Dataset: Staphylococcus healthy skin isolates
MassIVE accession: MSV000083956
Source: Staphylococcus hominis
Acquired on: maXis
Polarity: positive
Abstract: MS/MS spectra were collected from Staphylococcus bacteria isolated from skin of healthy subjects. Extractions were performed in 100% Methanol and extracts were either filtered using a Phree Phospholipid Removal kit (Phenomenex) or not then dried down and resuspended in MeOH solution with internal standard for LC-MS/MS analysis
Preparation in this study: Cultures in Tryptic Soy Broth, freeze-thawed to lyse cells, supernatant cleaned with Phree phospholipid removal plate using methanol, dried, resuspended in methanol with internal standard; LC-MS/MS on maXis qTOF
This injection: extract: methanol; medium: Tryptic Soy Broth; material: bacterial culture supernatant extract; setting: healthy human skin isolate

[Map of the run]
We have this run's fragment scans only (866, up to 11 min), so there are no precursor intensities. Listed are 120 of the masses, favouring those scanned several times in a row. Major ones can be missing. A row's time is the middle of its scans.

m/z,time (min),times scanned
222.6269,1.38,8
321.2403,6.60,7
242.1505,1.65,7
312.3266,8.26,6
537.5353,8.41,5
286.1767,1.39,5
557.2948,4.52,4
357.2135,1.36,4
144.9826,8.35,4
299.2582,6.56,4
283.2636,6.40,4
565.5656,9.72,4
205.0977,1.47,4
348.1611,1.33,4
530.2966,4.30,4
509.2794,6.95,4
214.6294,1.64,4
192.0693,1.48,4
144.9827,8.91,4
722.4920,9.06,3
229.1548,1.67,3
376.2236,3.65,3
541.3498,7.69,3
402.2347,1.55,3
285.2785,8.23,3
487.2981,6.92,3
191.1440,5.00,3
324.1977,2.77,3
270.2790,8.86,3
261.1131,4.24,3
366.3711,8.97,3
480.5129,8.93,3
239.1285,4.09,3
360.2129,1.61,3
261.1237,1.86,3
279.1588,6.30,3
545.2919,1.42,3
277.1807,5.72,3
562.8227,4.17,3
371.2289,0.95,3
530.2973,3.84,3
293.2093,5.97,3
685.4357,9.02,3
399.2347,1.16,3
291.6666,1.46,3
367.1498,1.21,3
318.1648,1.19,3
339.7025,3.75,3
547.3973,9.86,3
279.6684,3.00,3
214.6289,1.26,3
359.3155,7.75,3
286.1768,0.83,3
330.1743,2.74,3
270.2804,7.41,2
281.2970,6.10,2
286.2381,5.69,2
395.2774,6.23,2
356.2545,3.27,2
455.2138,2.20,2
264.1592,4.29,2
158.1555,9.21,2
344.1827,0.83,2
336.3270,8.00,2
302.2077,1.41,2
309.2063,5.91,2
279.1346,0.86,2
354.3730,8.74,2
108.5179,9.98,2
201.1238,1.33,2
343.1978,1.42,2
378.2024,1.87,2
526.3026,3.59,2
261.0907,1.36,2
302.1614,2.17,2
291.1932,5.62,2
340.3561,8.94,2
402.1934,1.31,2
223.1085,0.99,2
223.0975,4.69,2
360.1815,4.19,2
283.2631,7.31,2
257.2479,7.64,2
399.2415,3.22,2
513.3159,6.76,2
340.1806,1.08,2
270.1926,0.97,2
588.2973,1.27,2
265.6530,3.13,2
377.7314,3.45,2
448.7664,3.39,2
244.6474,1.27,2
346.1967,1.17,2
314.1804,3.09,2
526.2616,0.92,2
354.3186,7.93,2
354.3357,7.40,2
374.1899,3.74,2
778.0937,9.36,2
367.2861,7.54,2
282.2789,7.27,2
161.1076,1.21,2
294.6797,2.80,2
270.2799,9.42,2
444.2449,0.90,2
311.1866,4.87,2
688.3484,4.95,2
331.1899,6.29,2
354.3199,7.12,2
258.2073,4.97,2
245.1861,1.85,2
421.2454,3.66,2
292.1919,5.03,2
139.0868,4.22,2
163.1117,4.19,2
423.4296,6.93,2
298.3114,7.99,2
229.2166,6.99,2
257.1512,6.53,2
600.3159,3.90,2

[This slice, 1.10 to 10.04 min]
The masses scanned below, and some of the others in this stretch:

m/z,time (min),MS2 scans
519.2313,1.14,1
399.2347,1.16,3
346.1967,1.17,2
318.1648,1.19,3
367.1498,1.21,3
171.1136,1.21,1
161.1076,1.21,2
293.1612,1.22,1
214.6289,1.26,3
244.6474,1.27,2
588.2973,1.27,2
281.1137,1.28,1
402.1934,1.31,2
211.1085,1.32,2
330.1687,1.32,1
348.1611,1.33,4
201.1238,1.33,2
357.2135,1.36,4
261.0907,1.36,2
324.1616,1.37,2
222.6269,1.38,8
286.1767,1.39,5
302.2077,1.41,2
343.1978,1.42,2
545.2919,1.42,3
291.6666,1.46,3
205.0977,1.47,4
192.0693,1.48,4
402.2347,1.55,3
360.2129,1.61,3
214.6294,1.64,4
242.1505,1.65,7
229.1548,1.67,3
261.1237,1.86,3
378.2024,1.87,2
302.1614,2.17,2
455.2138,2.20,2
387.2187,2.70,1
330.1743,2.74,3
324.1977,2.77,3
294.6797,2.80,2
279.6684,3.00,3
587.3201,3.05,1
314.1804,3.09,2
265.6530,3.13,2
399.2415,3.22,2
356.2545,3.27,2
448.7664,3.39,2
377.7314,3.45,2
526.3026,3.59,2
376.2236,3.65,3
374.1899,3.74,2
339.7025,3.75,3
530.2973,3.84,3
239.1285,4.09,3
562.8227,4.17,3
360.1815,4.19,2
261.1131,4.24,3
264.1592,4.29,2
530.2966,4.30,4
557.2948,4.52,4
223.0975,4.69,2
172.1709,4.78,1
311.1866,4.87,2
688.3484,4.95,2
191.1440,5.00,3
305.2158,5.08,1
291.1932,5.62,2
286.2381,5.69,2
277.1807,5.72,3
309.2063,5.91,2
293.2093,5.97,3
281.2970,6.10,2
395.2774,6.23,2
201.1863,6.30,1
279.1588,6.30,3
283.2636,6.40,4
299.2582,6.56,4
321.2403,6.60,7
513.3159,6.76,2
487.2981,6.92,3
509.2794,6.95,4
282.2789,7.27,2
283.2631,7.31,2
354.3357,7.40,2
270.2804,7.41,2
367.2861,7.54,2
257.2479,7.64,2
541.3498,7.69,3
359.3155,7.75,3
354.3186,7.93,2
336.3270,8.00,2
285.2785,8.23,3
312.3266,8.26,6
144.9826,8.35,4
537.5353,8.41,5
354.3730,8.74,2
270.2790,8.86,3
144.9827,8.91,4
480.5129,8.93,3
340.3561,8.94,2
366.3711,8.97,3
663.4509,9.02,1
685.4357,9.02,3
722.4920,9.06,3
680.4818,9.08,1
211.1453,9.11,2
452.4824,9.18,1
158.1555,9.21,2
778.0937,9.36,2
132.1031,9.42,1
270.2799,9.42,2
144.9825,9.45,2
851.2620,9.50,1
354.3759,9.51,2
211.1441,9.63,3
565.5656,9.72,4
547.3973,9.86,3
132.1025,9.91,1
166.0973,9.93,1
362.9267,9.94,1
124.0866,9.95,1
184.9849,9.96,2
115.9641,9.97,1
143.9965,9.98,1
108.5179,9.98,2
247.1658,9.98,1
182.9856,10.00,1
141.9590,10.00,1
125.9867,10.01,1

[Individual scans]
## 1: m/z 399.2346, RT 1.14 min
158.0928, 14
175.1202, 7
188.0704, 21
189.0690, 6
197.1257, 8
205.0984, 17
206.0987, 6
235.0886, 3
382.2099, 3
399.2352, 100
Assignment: Best ion formula, uncertain: C17H31N6O5+.
Structure candidates for C17H30N6O5 [M+H]+, most likely first:
CC(C)CC(NC(=O)C1CCC(=O)N1)C(=O)NC(CCCN=C(N)N)C(=O)O, p=0.18
Pyroglutamylisoleucylarginine, CCC(C)C(NC(=O)C1CCC(=O)N1)C(=O)NC(CCCN=C(N)N)C(=O)O, p=0.04
something else, p=0.78
Peak formulas, by exact mass:
399.2352 C17H31N6O5+ (precursor)
382.2099 C17H28N5O5+ (loss of NH3)
205.0984 C11H13N2O2+ (loss of C6H18N4O3)
197.1257 C5H17N4O4+
188.0704 C11H10NO2+
158.0928 C6H12N3O2+

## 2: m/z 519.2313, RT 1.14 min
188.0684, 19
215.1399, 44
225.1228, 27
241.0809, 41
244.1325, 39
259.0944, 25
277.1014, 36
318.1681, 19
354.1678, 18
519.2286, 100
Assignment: Likely formula C21H34N4O11 ([M+H]+, ion C21H35N4O11+). This scan alone may not settle the call.
Structure candidates for C21H34N4O11 [M+H]+, most likely first:
CC(C)CC(NC(=O)C(N)CCC(=O)O)C(=O)NC(CCC(=O)O)C(=O)NC(CCC(=O)O)C(=O)O (in silico), p=0.12
something else, p=0.88
Peak formulas, by exact mass:
519.2286 C21H35N4O11+ (precursor)
354.1678 C16H24N3O6+ (loss of C5H11NO5)
244.1325 C15H18NO2+
241.0809 C10H13N2O5+
225.1228 C11H17N2O3+
215.1399 C10H19N2O3+

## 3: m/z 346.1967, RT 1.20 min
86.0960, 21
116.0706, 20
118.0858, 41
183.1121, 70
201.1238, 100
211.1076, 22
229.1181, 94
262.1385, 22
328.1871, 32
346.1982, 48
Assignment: Tentatively Glu-Val-Val, CC(C)C(NC(=O)C(NC(=O)C(N)CCC(=O)O)C(C)C)C(=O)O or a related isomer (C15H27N3O6, [M+H]+).
Structure candidates for C15H27N3O6 [M+H]+, most likely first:
Glu-Val-Val, CC(C)C(NC(=O)C(NC(=O)C(N)CCC(=O)O)C(C)C)C(=O)O, p=0.36
something else, p=0.64
Peak formulas, by exact mass:
346.1982 C15H28N3O6+ (precursor)
328.1871 C15H26N3O5+ (loss of H2O)
262.1385 C10H20N3O5+ (loss of C5H8O)
229.1181 C10H17N2O4+ (loss of C5H11NO2)
211.1076 C10H15N2O3+ (loss of C5H13NO3)
201.1238 C9H17N2O3+ (loss of C6H11NO3)
183.1121 C9H15N2O2+ (loss of C6H13NO4)
118.0858 C5H12NO2+
116.0706 C5H10NO2+
86.0960 C5H12N+

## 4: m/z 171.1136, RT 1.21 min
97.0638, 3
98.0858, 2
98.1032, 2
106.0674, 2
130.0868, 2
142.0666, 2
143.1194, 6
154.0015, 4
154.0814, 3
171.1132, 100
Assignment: Best ion formula, uncertain: C8H15N2O2+. This scan alone may not settle the call.

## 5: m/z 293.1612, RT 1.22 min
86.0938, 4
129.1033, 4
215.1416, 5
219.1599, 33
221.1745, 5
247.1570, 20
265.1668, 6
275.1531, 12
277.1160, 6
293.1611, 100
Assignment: Best ion formula, uncertain: C14H21N4O3+.
Peak formulas, by exact mass:
293.1611 C14H21N4O3+ (precursor)
275.1531 C14H19N4O2+ (loss of H2O)
265.1668 C13H21N4O2+ (loss of CO)
247.1570 C13H19N4O+ (loss of CH2O2)
221.1745 C12H21N4+ (loss of C2O3)
219.1599 C12H19N4+ (loss of C2H2O3)
129.1033 C6H13N2O+ (loss of C8H8N2O2)

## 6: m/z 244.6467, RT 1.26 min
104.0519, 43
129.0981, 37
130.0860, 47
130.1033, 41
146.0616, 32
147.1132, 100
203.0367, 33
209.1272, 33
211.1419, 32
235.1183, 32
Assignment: Not annotated.

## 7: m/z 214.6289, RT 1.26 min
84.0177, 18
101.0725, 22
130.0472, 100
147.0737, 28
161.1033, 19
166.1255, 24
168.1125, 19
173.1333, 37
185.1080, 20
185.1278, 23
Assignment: No annotation.

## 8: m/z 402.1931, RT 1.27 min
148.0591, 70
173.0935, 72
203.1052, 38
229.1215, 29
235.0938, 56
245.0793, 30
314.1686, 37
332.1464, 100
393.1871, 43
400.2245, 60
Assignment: Unknown.

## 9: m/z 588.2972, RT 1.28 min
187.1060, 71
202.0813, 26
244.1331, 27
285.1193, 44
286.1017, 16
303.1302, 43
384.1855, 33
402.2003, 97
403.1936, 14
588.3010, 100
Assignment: Best ion formula, uncertain: C24H42N7O10+.

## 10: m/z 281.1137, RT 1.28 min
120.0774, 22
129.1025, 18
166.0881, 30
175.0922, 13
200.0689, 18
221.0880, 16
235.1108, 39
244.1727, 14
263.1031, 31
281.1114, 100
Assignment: Best ion formula, uncertain: C13H17N2O5+.

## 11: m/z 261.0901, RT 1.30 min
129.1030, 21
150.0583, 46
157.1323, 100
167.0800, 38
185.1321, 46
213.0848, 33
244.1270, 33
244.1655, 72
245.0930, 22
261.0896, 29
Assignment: Tentatively PyroGlu-Met, CSCCC(NC(=O)C1CCC(=O)N1)C(=O)O or a related isomer (C10H16N2O4S, [M+H]+). This scan alone may not settle the call.
Structure candidates for C10H16N2O4S [M+H]+, most likely first:
PyroGlu-Met, CSCCC(NC(=O)C1CCC(=O)N1)C(=O)O, p=0.27
something else, p=0.73
Peak formulas, by exact mass:
261.0896 C10H17N2O4S+ (precursor)
213.0848 C9H13N2O4+ (loss of CH4S)
167.0800 C8H11N2O2+ (loss of C2H6O2S)
157.1323 C8H17N2O+ (loss of C2O3S)
150.0583 C5H12NO2S+ (loss of C5H5NO2)
129.1030 C6H13N2O+ (loss of C4H4O3S)

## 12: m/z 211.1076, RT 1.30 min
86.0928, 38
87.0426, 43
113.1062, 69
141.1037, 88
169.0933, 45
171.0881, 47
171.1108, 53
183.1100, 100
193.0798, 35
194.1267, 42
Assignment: Low-mass fragments fit 141.1037 C7H13N2O+, 113.1062 C6H13N2+, 87.0426 C4H7O2+.

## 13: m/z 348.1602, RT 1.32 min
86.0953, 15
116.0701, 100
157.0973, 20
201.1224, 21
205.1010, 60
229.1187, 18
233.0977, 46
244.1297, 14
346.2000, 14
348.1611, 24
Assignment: Best ion formula, uncertain: C14H26N3O5S+.
Structure candidates for C14H25N3O5S [M+H]+, most likely first:
Thr-Met-Pro, CSCCC(NC(=O)C(N)C(C)O)C(=O)N1CCCC1C(=O)O, p=0.14
something else, p=0.86
Peak formulas, by exact mass:
348.1611 C14H26N3O5S+ (precursor)
244.1297 C10H18N3O4+ (loss of C4H8OS)
229.1187 C10H17N2O4+ (loss of C4H9NOS)
205.1010 C8H17N2O2S+ (loss of C6H9NO3)
201.1224 C9H17N2O3+ (loss of C5H9NO2S)
157.0973 C7H13N2O2+ (loss of C7H13NO3S)
116.0701 C5H10NO2+
86.0953 C5H12N+

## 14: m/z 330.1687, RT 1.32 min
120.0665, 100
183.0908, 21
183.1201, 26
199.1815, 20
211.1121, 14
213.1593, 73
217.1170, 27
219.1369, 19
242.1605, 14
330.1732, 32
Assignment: Best ion formula, uncertain: C14H24N3O6+. This scan alone may not settle the call.
Peak formulas, by exact mass:
217.1170 C9H17N2O4+ (loss of C5H7NO2)
213.1593 C11H21N2O2+ (loss of C3H3NO4)
199.1815 C11H23N2O+ (loss of C3HNO5)
183.0908 C12H11N2+
120.0665 C4H10NO3+

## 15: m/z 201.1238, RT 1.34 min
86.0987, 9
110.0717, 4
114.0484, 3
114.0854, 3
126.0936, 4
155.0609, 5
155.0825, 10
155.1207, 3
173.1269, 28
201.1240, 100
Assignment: The ion is C9H17N2O3+. This scan alone may not settle the call.

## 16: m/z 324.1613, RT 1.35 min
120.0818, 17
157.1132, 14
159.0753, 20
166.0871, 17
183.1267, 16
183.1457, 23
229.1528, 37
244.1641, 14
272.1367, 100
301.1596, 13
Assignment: Unassigned.

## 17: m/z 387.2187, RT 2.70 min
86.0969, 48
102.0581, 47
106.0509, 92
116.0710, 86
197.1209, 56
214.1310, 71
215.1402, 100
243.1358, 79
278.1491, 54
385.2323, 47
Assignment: Low-mass fragments fit 116.0710 C5H10NO2+, 86.0969 C5H12N+.

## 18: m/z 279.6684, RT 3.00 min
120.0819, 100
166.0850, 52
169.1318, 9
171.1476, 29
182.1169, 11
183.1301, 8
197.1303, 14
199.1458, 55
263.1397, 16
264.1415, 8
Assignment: No annotation.

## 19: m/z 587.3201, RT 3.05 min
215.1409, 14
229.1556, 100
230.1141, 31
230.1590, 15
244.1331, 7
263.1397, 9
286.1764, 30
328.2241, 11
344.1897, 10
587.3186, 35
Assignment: Likely formula C29H42N6O7 ([M+H]+, ion C29H43N6O7+). This scan alone may not settle the call.
Peak formulas, by exact mass:
587.3186 C29H43N6O7+ (precursor)
344.1897 C14H26N5O5+
244.1331 C15H18NO2+
230.1141 C9H16N3O4+
229.1556 C11H21N2O3+

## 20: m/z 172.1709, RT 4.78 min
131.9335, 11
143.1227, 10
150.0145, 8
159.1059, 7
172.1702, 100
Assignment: Best ion formula, uncertain: C10H22NO+. This scan alone may not settle the call.

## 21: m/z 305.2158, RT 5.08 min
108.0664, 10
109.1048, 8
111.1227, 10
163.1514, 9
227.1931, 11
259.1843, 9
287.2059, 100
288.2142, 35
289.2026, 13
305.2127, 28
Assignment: Mass differences fit H2O to 287.2059. Candidate ion formulas, none certain: C16H33O3S+ 0.09.

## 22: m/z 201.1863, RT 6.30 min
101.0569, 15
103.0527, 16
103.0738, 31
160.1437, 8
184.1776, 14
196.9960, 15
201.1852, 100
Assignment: The ion is C12H25O2+. This scan alone may not settle the call.

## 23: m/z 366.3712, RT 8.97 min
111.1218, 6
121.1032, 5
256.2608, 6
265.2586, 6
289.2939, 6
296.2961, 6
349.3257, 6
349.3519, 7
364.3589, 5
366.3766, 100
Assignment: Best ion formula, uncertain: C24H48NO+. This scan alone may not settle the call.

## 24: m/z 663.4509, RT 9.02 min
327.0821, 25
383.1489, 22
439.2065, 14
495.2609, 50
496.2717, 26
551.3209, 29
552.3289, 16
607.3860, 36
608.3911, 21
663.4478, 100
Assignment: Tentatively Tris(2,4-di-tert-butylphenyl)phosphate, CC(C)(C)c1ccc(OP(=O)(Oc2ccc(C(C)(C)C)cc2C(C)(C)C)Oc2ccc(C(C)(C)C)cc2C(C)(C)C)c(C(C)(C)C)c1 or a related isomer (C42H63O4P, [M+H]+). Class: Organic phosphoric acids and derivatives.
Structure candidates for C42H63O4P [M+H]+, most likely first:
Tris(2,4-di-tert-butylphenyl)phosphate, CC(C)(C)c1ccc(OP(=O)(Oc2ccc(C(C)(C)C)cc2C(C)(C)C)Oc2ccc(C(C)(C)C)cc2C(C)(C)C)c(C(C)(C)C)c1, p=0.43
something else, p=0.57
Peak formulas, by exact mass:
663.4478 C42H64O4P+ (precursor)
607.3860 C38H56O4P+ (loss of C4H8)
495.2609 C30H40O4P+ (loss of C12H24)
439.2065 C26H32O4P+

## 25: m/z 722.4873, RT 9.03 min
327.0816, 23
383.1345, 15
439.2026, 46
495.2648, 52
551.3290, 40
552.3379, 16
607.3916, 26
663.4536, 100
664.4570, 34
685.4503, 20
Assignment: Best ion formula, uncertain: C44H69NO5P+.
Peak formulas, by exact mass:
663.4536 C42H64O4P+ (loss of C2H5NO)
607.3916 C38H56O4P+ (loss of C6H13NO)
551.3290 C34H48O4P+ (loss of C10H21NO)
495.2648 C30H40O4P+
439.2026 C26H32O4P+

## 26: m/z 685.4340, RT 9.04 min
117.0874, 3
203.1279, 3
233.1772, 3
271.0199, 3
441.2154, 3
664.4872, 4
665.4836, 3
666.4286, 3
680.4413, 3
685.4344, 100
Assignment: Appears at about the same time as scan 24, and together they fit one molecule, C42H63O4P, as [M+H]+ there and [M+Na]+ here. So this ion is probably C42H63NaO4P+.

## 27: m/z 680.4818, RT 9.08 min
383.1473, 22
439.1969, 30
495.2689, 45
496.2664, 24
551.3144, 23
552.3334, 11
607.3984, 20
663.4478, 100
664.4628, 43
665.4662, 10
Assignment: Appears at about the same time as scan 24, and together they fit one molecule, C42H63O4P, as [M+H]+ there and [M+NH4]+ here. [M+NH4]+ of C42H63O4P, probably Tris(2,4-di-tert-butylphenyl)phosphate, CC(C)(C)c1ccc(OP(=O)(Oc2ccc(C(C)(C)C)cc2C(C)(C)C)Oc2ccc(C(C)(C)C)cc2C(C)(C)C)c(C(C)(C)C)c1.
Structure candidates for C42H63O4P [M+NH4]+, most likely first:
Tris(2,4-di-tert-butylphenyl)phosphate, CC(C)(C)c1ccc(OP(=O)(Oc2ccc(C(C)(C)C)cc2C(C)(C)C)Oc2ccc(C(C)(C)C)cc2C(C)(C)C)c(C(C)(C)C)c1, p=0.79
something else, p=0.21
Peak formulas, by exact mass:
663.4478 C42H64O4P+ (loss of NH3)
495.2689 C30H40O4P+ (loss of C12H27N)

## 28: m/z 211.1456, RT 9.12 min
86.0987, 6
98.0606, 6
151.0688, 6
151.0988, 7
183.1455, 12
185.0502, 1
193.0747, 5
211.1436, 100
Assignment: The ion is C11H19N2O2+. This scan alone may not settle the call.

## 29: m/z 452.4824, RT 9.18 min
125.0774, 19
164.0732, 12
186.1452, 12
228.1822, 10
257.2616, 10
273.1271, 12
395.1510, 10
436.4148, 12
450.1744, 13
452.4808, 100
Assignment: Best ion formula, uncertain: C30H62NO+. This scan alone may not settle the call.

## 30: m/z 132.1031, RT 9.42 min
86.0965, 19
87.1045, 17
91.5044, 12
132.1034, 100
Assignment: Best ion formula, uncertain: C6H14NO2+. This scan alone may not settle the call.
Structure candidates for C6H13NO2 [M+H]+, most likely first:
Isoleucine, CCC(C)C(N)C(=O)O, p=0.21
Leucine, CC(C)CC(N)C(=O)O, p=0.03
something else, p=0.76
Peak formulas, by exact mass:
132.1034 C6H14NO2+ (precursor)
86.0965 C5H12N+ (loss of CH2O2)

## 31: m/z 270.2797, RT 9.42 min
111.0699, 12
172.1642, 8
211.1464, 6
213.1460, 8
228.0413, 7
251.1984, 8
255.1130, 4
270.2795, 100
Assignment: Best ion formula, uncertain: C17H36NO+. This scan alone may not settle the call.

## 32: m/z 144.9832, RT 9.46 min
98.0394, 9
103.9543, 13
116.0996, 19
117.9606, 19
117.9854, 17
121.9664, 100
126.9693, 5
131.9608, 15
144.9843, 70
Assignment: Best ion formula, uncertain: C5H2N2NaS+. This scan alone may not settle the call. Much of the strong signal is not assigned to this ion.

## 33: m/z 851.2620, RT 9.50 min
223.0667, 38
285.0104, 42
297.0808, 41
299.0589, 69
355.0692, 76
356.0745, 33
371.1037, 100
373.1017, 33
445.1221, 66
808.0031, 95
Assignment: Likely siloxane background ion. This scan alone may not settle the call.

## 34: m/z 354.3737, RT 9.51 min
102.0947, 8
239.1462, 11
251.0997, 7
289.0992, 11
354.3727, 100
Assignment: Best ion formula, uncertain: C23H48NO+. This scan alone may not settle the call.

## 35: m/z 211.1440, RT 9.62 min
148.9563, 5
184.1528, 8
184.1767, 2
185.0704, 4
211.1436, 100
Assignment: Best ion formula, uncertain: C11H19N2O2+.

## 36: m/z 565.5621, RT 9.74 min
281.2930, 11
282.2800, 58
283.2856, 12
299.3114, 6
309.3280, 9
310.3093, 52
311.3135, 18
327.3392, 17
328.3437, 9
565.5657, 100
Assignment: [M+H]+ of C36H72N2O2; probably N-[2-(hexadecanoylamino)ethyl]octadecanamide, CCCCCCCCCCCCCCCCCC(=O)NCCNC(=O)CCCCCCCCCCCCCCC or a near isomer. Class: Fatty Acyls.
Peak formulas, by exact mass:
565.5657 C36H73N2O2+ (precursor)
327.3392 C20H43N2O+
310.3093 C20H40NO+
309.3280 C20H41N2+
282.2800 C18H36NO+
281.2930 C18H37N2+

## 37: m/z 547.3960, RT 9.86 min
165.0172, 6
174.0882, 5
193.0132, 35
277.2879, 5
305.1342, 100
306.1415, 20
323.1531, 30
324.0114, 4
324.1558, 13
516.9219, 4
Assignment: The ion is C33H55O6+. This scan alone may not settle the call. Much of the strong signal is not assigned to this ion.

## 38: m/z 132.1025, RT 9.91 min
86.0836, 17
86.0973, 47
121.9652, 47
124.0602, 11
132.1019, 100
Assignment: Likely formula C6H13NO2 ([M+H]+, ion C6H14NO2+).

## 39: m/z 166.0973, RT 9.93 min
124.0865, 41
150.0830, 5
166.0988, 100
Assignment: Likely formula C8H11N3O ([M+H]+, ion C8H12N3O+). Class: Organonitrogen compounds. This scan alone may not settle the call.
Peak formulas, by exact mass:
166.0988 C8H12N3O+ (precursor)
124.0865 C6H10N3+ (loss of C2H2O)

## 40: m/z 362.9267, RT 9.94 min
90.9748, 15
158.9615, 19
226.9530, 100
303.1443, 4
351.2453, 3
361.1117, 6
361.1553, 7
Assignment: Likely salt cluster ion.

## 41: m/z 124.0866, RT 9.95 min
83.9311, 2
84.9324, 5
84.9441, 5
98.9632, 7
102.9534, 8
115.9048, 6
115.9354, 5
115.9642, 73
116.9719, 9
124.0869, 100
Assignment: Best ion formula, uncertain: C6H10N3+.

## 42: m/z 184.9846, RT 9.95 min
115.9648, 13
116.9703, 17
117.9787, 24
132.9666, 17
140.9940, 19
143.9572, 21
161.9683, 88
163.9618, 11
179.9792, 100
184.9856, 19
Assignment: Likely inorganic or metal-containing ion.

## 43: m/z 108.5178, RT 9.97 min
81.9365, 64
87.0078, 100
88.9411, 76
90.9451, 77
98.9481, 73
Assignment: Likely inorganic or metal-containing ion. This scan alone may not settle the call.

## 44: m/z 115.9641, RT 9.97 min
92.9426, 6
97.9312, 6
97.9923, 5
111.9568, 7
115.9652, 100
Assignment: Likely inorganic or metal-containing ion. This scan alone may not settle the call.

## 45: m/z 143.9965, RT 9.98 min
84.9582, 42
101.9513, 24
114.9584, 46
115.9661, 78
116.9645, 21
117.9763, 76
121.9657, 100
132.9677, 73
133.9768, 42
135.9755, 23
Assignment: Likely inorganic or metal-containing ion. This scan alone may not settle the call.

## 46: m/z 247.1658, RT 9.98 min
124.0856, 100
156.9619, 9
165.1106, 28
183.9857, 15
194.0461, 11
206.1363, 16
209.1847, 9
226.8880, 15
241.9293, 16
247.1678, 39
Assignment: The ion is C12H19N6+. This scan alone may not settle the call.
Peak formulas, by exact mass:
247.1678 C12H19N6+ (precursor)
124.0856 C6H10N3+ (loss of C6H9N3)

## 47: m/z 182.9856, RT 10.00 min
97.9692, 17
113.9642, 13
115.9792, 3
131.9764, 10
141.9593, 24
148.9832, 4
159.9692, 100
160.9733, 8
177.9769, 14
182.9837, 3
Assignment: Likely inorganic or metal-containing ion.

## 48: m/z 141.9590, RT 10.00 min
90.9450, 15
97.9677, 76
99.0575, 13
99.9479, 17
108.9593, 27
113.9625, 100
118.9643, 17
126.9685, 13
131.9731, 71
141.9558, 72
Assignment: Likely inorganic or metal-containing ion.

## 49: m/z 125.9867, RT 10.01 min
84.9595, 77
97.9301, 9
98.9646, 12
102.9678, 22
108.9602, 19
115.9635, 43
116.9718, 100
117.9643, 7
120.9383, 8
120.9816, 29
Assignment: Likely inorganic or metal-containing ion.

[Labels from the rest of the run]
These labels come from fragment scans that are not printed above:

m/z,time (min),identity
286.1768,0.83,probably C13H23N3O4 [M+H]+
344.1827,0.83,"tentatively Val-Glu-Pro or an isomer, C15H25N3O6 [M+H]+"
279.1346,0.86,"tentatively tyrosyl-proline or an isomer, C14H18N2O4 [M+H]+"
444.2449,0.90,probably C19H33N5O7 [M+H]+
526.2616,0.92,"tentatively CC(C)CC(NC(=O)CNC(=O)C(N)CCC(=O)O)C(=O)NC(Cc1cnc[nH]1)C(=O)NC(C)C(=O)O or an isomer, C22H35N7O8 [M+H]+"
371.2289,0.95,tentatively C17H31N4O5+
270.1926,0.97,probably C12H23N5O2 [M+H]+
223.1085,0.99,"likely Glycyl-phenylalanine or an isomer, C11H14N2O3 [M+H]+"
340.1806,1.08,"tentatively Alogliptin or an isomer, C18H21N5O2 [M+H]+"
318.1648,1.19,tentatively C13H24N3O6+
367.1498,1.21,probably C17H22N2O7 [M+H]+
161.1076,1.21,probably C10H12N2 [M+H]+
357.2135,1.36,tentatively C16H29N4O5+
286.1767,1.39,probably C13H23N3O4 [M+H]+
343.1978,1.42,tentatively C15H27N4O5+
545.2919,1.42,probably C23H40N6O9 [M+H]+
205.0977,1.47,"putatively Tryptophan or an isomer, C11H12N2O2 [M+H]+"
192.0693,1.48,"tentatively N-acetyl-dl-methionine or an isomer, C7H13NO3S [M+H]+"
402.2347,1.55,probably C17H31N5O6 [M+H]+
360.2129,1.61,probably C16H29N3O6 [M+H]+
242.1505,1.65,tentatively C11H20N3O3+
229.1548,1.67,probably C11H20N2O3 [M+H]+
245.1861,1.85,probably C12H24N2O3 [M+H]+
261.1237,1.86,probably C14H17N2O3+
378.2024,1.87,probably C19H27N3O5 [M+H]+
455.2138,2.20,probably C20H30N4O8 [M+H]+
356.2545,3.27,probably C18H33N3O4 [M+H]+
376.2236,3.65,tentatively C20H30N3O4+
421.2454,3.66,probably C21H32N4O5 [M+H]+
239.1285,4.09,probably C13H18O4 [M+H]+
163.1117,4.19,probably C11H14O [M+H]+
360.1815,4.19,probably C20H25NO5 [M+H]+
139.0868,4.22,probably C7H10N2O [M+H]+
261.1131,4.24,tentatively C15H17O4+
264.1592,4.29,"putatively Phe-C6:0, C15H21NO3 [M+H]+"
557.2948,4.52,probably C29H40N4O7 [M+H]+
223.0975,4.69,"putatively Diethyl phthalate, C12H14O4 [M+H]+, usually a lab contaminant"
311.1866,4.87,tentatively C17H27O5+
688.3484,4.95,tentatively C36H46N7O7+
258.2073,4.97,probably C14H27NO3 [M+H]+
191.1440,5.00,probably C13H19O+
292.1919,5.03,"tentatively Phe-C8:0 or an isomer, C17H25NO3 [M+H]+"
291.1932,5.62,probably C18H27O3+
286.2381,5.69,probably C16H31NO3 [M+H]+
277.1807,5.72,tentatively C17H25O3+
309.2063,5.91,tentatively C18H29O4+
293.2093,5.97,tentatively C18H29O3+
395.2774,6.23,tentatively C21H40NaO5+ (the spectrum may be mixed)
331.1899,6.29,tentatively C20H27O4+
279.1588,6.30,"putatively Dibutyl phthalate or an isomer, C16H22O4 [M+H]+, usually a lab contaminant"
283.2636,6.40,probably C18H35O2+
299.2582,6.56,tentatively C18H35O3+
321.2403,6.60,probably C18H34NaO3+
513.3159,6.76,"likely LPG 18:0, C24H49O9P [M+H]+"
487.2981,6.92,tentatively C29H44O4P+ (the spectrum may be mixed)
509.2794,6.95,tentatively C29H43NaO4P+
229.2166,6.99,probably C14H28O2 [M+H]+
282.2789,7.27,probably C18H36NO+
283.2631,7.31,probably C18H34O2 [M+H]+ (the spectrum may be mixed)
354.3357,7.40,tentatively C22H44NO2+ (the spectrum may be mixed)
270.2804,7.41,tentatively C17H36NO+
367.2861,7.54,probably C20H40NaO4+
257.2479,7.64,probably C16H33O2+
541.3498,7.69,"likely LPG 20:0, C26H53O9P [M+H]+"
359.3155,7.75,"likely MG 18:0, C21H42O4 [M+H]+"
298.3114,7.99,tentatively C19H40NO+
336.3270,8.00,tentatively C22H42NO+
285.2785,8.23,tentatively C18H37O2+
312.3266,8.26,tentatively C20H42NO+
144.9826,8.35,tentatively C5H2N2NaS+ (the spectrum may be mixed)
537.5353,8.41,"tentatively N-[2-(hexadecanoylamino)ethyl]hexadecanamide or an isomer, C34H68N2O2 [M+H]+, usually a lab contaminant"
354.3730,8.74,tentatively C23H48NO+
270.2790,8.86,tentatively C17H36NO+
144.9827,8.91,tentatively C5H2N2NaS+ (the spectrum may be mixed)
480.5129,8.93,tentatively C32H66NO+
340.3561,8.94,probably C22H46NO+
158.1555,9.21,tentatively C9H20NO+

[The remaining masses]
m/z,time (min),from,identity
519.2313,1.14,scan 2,probably C21H34N4O11 [M+H]+
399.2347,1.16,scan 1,tentatively C17H31N6O5+
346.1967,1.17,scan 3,"tentatively Glu-Val-Val or an isomer, C15H27N3O6 [M+H]+"
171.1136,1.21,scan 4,tentatively C8H15N2O2+
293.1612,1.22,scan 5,tentatively C14H21N4O3+
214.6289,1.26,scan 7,unlabelled
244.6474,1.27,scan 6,unlabelled
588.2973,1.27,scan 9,tentatively C24H42N7O10+
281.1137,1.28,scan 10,tentatively C13H17N2O5+
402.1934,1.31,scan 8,unlabelled
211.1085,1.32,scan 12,unlabelled
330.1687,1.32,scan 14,tentatively C14H24N3O6+
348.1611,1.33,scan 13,tentatively C14H26N3O5S+
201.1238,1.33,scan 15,probably C9H17N2O3+
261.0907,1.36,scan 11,"tentatively PyroGlu-Met or an isomer, C10H16N2O4S [M+H]+"
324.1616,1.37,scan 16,unlabelled
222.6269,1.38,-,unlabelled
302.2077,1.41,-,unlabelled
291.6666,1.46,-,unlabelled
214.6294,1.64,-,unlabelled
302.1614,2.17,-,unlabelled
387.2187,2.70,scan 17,unlabelled
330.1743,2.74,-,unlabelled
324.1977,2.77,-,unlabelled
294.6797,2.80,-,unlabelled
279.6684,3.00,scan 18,unlabelled
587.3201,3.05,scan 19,probably C29H42N6O7 [M+H]+
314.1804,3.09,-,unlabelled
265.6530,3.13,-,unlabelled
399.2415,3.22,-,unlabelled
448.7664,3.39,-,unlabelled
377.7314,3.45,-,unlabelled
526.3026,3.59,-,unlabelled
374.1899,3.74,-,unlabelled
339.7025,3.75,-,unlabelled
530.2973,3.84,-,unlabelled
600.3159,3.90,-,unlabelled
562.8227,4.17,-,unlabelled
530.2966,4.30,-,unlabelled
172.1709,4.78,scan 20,tentatively C10H22NO+
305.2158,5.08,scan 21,unlabelled
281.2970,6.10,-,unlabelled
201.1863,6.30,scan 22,probably C12H25O2+
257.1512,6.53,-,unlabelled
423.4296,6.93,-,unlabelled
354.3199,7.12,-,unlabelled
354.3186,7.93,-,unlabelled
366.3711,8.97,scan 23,tentatively C24H48NO+
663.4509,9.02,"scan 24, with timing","probably [M+H]+ of the molecule that gives 680.4818 (likely Tris(2,4-di-tert-butylphenyl)phosphate), usually a lab contaminant"
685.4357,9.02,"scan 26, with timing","probably [M+Na]+ of the molecule that gives 680.4818 (likely Tris(2,4-di-tert-butylphenyl)phosphate), usually a lab contaminant"
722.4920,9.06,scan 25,tentatively C44H69NO5P+
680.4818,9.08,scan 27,"likely Tris(2,4-di-tert-butylphenyl)phosphate, C42H63O4P [M+NH4]+, usually a lab contaminant"
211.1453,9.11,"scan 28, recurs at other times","probably C11H19N2O2+ (perhaps background, or a peak's tail)"
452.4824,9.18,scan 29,tentatively C30H62NO+
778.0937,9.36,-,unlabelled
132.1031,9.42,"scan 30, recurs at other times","tentatively C6H14NO2+ (perhaps background, or a peak's tail)"
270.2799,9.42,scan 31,tentatively C17H36NO+
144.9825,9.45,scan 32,tentatively C5H2N2NaS+ (the spectrum may be mixed)
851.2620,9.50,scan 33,probably a siloxane background ion
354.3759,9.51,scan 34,tentatively C23H48NO+
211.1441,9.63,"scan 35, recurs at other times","tentatively C11H19N2O2+ (perhaps background, or a peak's tail)"
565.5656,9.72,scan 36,"likely N-[2-(hexadecanoylamino)ethyl]octadecanamide or an isomer, C36H72N2O2 [M+H]+, usually a lab contaminant"
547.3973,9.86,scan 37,probably C33H55O6+ (the spectrum may be mixed)
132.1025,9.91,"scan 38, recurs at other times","probably C6H13NO2 [M+H]+ (perhaps background, or a peak's tail)"
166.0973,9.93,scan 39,probably C8H11N3O [M+H]+
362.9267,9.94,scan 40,probably a salt cluster ion
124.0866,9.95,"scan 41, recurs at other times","tentatively C6H10N3+ (perhaps background, or a peak's tail)"
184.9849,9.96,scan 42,probably an inorganic or metal-containing ion
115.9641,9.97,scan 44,probably an inorganic or metal-containing ion
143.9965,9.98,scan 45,probably an inorganic or metal-containing ion
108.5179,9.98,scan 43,probably an inorganic or metal-containing ion
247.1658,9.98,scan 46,probably C12H19N6+
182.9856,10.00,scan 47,probably an inorganic or metal-containing ion
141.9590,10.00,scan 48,probably an inorganic or metal-containing ion
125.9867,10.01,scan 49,probably an inorganic or metal-containing ion

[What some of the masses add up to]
- At 9.08 min, 3 masses probably come from one molecule, likely Tris(2,4-di-tert-butylphenyl)phosphate (C42H63O4P), usually a lab contaminant: 680.4818 [M+NH4]+, 663.4509 [M+H]+ and 685.4357 [M+Na]+.